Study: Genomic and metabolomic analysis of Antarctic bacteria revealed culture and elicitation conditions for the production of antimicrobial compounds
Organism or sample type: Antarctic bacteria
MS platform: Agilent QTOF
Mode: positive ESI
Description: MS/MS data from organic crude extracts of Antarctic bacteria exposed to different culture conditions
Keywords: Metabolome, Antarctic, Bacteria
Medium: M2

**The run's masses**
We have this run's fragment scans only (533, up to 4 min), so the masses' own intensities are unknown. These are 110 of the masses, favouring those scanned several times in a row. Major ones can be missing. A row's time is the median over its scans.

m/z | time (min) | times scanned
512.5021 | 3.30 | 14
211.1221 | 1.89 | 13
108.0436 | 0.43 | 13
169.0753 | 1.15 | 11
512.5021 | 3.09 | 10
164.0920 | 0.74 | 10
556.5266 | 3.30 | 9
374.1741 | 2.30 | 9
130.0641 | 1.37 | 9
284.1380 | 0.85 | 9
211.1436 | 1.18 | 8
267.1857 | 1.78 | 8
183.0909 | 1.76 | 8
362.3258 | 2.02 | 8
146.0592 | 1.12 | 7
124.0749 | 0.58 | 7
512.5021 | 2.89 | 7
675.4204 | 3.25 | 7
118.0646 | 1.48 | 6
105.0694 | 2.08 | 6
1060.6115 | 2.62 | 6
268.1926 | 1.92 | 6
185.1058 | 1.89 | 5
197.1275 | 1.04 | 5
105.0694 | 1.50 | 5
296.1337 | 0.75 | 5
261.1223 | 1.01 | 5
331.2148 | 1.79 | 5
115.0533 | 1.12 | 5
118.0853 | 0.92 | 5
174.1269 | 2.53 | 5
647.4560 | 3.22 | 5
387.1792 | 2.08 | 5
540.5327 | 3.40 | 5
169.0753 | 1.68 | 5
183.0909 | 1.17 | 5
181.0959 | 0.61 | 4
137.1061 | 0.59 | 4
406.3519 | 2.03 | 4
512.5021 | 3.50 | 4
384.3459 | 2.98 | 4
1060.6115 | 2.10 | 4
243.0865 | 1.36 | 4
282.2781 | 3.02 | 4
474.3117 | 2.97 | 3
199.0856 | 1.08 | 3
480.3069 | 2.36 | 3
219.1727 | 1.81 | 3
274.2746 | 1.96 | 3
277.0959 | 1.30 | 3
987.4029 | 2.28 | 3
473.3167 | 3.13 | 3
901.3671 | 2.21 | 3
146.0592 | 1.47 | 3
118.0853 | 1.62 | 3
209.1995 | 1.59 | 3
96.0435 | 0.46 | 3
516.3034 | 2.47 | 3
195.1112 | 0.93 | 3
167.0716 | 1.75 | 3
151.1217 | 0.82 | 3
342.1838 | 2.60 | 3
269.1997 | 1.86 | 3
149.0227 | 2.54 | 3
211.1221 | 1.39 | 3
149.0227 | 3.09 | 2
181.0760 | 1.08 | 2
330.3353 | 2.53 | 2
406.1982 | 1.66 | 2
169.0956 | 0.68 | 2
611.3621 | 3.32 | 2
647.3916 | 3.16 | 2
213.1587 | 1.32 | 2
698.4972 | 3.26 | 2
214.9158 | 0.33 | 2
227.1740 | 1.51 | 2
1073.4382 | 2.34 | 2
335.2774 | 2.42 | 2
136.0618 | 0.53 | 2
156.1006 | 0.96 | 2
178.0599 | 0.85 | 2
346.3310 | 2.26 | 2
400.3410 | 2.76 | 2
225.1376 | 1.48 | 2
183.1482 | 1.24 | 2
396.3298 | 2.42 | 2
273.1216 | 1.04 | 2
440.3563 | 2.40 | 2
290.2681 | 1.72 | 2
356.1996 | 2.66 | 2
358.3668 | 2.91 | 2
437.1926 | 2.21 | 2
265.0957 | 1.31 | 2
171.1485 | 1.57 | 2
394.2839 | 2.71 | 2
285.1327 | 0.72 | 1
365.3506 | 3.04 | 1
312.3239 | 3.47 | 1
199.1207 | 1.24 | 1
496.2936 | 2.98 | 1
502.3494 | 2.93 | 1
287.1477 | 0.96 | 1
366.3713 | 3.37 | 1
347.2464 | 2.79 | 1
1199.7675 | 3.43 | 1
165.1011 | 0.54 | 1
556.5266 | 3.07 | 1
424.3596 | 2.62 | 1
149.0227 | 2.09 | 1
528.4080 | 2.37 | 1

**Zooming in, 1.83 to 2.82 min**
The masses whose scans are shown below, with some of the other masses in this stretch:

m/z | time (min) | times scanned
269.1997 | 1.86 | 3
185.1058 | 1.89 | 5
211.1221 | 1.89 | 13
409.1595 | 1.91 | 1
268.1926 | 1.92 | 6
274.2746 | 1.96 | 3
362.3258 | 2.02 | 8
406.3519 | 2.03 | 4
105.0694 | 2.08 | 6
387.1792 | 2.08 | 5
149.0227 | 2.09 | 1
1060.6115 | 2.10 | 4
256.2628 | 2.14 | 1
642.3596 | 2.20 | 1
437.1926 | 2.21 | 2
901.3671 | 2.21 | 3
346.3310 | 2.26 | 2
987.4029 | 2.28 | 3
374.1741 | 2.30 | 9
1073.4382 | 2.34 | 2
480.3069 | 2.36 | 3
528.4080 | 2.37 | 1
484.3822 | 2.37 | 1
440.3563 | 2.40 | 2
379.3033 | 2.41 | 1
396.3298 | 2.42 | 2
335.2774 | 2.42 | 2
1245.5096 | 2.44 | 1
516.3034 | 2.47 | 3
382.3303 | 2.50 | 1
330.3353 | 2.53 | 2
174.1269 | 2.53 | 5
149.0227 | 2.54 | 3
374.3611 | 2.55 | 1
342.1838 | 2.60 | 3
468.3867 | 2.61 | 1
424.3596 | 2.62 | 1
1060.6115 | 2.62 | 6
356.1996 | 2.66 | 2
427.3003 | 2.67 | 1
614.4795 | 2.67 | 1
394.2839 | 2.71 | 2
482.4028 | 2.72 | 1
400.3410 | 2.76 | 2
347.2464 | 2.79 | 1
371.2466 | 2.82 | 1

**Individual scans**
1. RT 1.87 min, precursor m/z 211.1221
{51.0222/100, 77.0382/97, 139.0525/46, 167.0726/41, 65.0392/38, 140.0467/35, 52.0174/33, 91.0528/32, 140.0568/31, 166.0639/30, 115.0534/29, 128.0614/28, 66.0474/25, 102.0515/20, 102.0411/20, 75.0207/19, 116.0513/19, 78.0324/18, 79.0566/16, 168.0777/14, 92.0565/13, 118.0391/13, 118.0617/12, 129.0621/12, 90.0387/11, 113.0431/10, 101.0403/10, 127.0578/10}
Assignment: Ion C14H15N2+, likely [M+H]+ of C14H14N2; structure open. Estimated probability 0.82.

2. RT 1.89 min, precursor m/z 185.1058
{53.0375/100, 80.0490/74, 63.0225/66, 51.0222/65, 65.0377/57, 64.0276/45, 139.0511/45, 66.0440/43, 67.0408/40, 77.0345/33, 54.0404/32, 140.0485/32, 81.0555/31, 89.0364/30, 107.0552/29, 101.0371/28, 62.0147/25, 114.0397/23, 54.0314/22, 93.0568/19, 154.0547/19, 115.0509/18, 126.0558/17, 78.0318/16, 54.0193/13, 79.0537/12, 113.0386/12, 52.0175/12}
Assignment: Ion C12H13N2+, likely [M+H]+ of C12H12N2; structure open. Estimated probability 0.97.

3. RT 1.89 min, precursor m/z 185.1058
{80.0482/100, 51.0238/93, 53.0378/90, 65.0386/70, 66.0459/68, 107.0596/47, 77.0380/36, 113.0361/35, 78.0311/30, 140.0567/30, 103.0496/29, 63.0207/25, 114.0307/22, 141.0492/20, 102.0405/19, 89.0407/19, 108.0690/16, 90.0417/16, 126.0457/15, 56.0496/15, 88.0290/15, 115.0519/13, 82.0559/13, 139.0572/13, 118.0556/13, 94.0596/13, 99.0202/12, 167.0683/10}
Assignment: Ion C12H13N2+, likely [M+H]+ of C12H12N2; structure open. Estimated probability 0.95.

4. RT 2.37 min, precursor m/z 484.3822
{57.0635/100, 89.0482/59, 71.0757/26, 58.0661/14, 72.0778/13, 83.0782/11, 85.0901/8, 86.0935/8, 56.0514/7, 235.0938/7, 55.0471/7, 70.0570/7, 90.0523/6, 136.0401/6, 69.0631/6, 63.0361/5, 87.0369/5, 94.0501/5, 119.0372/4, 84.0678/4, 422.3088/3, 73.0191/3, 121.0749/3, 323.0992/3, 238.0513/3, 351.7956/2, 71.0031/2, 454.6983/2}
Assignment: Best ion formula, uncertain: C24H54NO8+. This scan alone may not settle the call. Much of the strong signal is not assigned to this ion.

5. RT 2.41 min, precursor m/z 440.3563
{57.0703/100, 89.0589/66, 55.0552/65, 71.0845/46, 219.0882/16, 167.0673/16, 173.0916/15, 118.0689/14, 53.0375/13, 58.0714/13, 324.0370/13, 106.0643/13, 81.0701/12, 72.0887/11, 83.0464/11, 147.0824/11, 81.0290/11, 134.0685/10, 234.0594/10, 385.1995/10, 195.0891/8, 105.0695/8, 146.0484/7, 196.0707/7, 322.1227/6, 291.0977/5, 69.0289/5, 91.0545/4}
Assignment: Ion C22H50NO7+, likely [M+NH4]+ of C22H46O7; structure open. Estimated probability 0.90. Likely class: Organooxygen compounds. This scan alone may not settle the call.
Possible structures for C22H46O7 [M+NH4]+ (probability): 47% CCCCCCCCCCOCCOCCOCCOCCOCCOCCO; 4% CC(C)CCCCCCCOCCOCCOCCOCCOCCOCCO; 49% something else

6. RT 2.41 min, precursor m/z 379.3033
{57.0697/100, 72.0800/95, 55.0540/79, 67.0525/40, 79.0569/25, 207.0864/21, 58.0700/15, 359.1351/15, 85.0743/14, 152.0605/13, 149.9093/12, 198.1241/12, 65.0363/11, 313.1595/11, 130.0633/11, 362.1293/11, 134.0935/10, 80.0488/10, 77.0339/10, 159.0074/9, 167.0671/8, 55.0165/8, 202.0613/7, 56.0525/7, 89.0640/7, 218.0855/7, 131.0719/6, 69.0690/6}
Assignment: Ion C20H43O6+, likely [M+H]+ of C20H42O6; structure open. Estimated probability 0.80. Likely class: Organooxygen compounds. This scan alone may not settle the call.
Possible structures for C20H42O6 [M+H]+ (probability): 33% 2-[2-[2-[2-(2-decoxyethoxy)ethoxy]ethoxy]ethoxy]ethanol, CCCCCCCCCCOCCOCCOCCOCCOCCO; 4% CCCCCCC(C)CCOCCOCCOCCOCCOCCO; 63% something else

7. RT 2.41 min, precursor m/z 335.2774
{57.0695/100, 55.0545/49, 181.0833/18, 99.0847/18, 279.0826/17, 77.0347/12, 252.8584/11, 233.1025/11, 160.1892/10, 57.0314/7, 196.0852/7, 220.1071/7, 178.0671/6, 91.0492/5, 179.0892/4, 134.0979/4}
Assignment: Ion C18H39O5+, likely [M+H]+ of C18H38O5; structure open. Estimated probability 0.92. Likely class: Organooxygen compounds. This scan alone may not settle the call.
Possible structures for C18H38O5 [M+H]+ (probability): 42% 2-[2-[2-(2-decoxyethoxy)ethoxy]ethoxy]ethanol, CCCCCCCCCCOCCOCCOCCOCCO; 5% 2-[2-[2-[2-(3-methylnonoxy)ethoxy]ethoxy]ethoxy]ethanol, CCCCCCC(C)CCOCCOCCOCCOCCO; 53% something else

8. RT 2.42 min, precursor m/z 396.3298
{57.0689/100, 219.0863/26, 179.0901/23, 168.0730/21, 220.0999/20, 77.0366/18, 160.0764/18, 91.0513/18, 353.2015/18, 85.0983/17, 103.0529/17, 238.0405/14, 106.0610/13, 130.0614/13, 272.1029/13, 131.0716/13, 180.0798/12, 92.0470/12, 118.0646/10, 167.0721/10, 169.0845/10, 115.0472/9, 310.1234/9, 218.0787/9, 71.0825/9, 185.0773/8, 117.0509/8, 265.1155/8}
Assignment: Best ion formula, uncertain: C20H46NO6+. This scan alone may not settle the call.

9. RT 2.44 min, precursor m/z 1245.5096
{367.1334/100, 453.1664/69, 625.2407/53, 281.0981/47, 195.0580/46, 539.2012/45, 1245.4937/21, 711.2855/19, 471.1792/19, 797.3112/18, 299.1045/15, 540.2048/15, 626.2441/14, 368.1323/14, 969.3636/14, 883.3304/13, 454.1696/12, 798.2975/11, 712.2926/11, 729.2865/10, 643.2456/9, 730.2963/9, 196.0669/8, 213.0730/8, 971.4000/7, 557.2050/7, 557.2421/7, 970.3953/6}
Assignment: Ion C56H86NaO29+, likely [M+Na]+ of C56H86O29; structure open. This scan alone may not settle the call. Estimated probability 0.85.
Possible structures for C56H86O29 [M+Na]+ (probability): 18% CC(O)CC(=O)OC(C)CC(=O)OC(C)CC(=O)OC(C)CC(=O)OC(C)CC(=O)OC(C)CC(=O)OC(C)CC(=O)OC(C)CC(=O)OC(C)CC(=O)OC(C)CC(=O)OC(C)CC(=O)OC(C)CC(=O)OC(C)CC(=O)OC(C)CC(=O)O (in silico); 82% something else

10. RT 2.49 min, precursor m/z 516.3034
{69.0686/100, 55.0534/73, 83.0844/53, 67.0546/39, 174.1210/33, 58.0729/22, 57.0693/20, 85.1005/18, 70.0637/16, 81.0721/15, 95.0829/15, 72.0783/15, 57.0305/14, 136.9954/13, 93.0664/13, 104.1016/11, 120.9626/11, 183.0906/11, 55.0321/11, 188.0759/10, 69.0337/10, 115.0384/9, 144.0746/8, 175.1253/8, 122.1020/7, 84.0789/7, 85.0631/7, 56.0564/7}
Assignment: Small ions: 83.0844 C6H11+, 69.0686 C5H9+, 67.0546 C5H7+, 57.0693 C4H9+, 55.0534 C4H7+. Formula: undetermined. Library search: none.

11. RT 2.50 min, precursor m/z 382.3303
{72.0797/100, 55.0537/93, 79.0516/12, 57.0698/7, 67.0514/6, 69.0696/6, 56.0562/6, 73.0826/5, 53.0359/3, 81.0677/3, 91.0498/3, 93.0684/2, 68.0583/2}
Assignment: Small ions: 72.0797 C4H10N+, 69.0696 C5H9+, 57.0698 C4H9+, 55.0537 C4H7+. Candidate ion formulas, none certain: C23H44NO3+ 0.78. Top candidate: [M+H]+ of C23H43NO3. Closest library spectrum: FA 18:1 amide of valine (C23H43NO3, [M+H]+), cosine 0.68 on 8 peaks; too weak to name it.

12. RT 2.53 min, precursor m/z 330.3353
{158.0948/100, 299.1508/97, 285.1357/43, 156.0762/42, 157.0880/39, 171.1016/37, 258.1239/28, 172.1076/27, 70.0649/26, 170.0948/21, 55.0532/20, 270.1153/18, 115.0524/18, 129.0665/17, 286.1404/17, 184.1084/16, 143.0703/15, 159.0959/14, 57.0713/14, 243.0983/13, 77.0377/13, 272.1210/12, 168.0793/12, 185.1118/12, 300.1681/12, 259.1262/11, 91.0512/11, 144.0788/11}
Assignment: Ion formula C20H44NO2+; adduct and structure open. This scan alone may not settle the call. Much of the strong signal is not assigned to this ion.

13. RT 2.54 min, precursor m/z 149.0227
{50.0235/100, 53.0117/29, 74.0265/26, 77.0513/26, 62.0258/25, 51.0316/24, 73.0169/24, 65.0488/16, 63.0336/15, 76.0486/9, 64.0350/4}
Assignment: Best ion formula, uncertain: C8H5O3+. Much of the strong signal is not assigned to this ion.

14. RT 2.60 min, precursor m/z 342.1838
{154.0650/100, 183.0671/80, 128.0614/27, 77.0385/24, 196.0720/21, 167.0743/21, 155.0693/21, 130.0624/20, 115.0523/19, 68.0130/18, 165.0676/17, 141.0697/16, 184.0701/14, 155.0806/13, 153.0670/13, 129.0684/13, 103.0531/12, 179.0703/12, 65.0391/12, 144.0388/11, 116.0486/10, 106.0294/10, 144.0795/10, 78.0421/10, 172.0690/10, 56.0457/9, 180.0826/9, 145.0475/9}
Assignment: Small ions: 141.0697 C11H9+, 77.0385 C6H5+, 68.0130 C3H2NO+, 65.0391 C5H5+. Candidate ion formulas, none certain: C16H28N3O3S+ 0.23. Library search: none.

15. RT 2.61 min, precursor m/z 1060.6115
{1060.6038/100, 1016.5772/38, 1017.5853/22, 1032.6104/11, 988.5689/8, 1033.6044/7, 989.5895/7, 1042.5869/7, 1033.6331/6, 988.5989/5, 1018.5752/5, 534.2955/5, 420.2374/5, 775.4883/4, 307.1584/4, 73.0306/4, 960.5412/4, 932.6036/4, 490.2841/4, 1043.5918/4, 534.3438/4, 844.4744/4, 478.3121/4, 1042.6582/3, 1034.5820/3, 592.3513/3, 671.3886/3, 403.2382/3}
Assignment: Mass differences fit HCN to 1033.6044, CO to 1032.6104. Formula: undetermined. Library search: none.

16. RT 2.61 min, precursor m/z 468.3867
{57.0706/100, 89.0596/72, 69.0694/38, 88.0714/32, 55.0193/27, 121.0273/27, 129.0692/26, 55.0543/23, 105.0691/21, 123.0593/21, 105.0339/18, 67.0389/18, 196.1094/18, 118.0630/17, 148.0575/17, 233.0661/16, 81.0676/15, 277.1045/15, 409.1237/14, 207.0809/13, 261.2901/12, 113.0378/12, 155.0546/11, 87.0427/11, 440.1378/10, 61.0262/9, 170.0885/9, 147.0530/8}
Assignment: Tentatively Hexaethylene glycol monododecyl ether, CCCCCCCCCCCCOCCOCCOCCOCCOCCOCCO or a related isomer (C24H50O7, [M+NH4]+). This scan alone may not settle the call. Estimated probability 0.63.

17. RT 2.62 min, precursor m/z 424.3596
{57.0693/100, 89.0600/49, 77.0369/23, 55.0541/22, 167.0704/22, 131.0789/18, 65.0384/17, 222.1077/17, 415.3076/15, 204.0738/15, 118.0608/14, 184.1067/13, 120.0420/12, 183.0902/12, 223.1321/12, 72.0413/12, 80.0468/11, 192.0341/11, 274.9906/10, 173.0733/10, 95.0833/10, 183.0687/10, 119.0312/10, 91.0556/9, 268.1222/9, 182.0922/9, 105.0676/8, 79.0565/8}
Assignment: Tentatively Laureth-5, CCCCCCCCCCCCOCCOCCOCCOCCOCCO or a related isomer (C22H46O6, [M+NH4]+). Estimated probability 0.51. Likely class: Organooxygen compounds. This scan alone may not settle the call.

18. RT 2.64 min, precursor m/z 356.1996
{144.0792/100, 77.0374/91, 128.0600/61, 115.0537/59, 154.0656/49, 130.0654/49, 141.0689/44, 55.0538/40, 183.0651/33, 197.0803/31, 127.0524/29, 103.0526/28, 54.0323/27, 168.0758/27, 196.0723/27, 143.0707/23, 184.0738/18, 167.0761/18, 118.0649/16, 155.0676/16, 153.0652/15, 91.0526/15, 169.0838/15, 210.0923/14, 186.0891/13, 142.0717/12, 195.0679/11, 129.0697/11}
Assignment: Small ions: 130.0654 C9H8N+, 129.0697 C10H9+, 118.0649 C8H8N+, 55.0538 C4H7+, 54.0323 C3H4N+. Formula: undetermined. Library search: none.

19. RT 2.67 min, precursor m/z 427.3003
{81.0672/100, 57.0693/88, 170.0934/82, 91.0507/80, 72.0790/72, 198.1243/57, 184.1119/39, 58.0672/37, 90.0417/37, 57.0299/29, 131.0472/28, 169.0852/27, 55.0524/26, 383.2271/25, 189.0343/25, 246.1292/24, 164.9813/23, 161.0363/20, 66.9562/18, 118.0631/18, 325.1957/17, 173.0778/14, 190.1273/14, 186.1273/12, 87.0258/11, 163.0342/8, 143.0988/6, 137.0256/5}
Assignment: Small ions: 72.0790 C4H10N+, 57.0693 C4H9+, 55.0524 C4H7+. Formula: undetermined. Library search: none.

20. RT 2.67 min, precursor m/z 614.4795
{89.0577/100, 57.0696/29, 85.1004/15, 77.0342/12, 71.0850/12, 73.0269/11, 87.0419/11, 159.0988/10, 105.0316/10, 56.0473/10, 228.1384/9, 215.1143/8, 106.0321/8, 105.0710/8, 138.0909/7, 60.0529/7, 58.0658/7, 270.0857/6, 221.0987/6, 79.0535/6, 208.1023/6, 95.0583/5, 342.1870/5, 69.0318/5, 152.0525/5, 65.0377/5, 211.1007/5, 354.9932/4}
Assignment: Best ion formula, uncertain: C31H68NO10+. This scan alone may not settle the call. Much of the strong signal is not assigned to this ion.

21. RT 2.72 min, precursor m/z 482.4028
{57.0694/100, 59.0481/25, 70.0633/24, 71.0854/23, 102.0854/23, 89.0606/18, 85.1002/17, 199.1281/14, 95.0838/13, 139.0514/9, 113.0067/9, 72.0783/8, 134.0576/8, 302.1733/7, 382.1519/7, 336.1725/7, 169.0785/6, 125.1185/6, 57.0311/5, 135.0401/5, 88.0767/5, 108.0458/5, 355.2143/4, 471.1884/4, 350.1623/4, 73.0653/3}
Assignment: Ion formula C25H56NO7+; adduct and structure open. Estimated probability 0.92. Likely class: Organooxygen compounds. This scan alone may not settle the call.

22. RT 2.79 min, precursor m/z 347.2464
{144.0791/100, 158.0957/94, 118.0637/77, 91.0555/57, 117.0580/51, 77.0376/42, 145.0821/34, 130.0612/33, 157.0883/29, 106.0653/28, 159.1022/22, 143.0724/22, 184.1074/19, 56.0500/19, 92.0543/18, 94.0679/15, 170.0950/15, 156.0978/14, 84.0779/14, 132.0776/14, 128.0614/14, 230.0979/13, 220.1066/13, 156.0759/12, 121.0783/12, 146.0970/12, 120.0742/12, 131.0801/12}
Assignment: Best ion formula, uncertain: C24H31N2+. Estimated probability 0.57.
Possible structures for C24H30N2 [M+H]+ (probability): 16% CC1=CC(C)(C)Nc2ccc(C3(C)CC(C)(C)Nc4ccccc43)cc21; 84% something else

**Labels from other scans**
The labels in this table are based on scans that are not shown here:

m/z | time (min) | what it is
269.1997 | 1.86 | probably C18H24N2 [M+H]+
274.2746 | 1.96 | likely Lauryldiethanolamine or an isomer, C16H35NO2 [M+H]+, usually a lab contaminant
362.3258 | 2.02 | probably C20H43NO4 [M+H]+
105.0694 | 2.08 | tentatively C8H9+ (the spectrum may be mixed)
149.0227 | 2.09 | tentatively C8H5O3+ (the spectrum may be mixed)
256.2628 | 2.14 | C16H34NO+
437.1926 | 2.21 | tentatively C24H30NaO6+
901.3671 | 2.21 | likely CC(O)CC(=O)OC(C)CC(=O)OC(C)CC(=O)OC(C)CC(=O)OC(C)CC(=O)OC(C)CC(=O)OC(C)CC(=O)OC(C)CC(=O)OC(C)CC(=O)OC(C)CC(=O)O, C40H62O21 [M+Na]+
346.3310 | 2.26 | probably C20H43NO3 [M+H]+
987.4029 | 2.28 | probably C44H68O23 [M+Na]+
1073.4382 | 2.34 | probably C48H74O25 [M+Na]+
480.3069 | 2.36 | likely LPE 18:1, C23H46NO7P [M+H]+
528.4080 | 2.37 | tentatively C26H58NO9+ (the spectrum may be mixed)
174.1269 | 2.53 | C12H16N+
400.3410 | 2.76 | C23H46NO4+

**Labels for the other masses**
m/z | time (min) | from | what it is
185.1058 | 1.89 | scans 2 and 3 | probably C12H12N2 [M+H]+
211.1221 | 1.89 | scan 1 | probably C14H14N2 [M+H]+
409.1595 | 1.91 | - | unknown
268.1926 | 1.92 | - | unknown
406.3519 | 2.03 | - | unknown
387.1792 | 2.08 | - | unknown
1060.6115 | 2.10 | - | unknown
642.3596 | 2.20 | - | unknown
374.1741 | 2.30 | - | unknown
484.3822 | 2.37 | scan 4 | tentatively C24H54NO8+ (the spectrum may be mixed)
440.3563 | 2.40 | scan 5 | probably C22H46O7 [M+NH4]+
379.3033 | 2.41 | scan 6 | probably C20H42O6 [M+H]+
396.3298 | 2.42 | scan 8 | tentatively C20H46NO6+
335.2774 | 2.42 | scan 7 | probably C18H38O5 [M+H]+
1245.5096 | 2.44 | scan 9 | probably C56H86O29 [M+Na]+
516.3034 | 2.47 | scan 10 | unknown
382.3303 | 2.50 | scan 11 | unknown
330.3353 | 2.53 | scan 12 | probably C20H44NO2+ (the spectrum may be mixed)
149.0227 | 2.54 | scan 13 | tentatively C8H5O3+ (the spectrum may be mixed)
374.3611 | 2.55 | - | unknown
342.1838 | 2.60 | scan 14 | unknown
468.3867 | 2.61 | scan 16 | tentatively Hexaethylene glycol monododecyl ether or an isomer, C24H50O7 [M+NH4]+, usually a lab contaminant
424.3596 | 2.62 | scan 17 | tentatively Laureth-5 or an isomer, C22H46O6 [M+NH4]+, usually a lab contaminant
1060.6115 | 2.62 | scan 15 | unknown
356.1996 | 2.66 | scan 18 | unknown
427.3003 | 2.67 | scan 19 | unknown
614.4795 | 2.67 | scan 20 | tentatively C31H68NO10+ (the spectrum may be mixed)
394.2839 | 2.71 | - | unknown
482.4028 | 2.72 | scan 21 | probably C25H56NO7+
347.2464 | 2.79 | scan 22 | tentatively C24H31N2+
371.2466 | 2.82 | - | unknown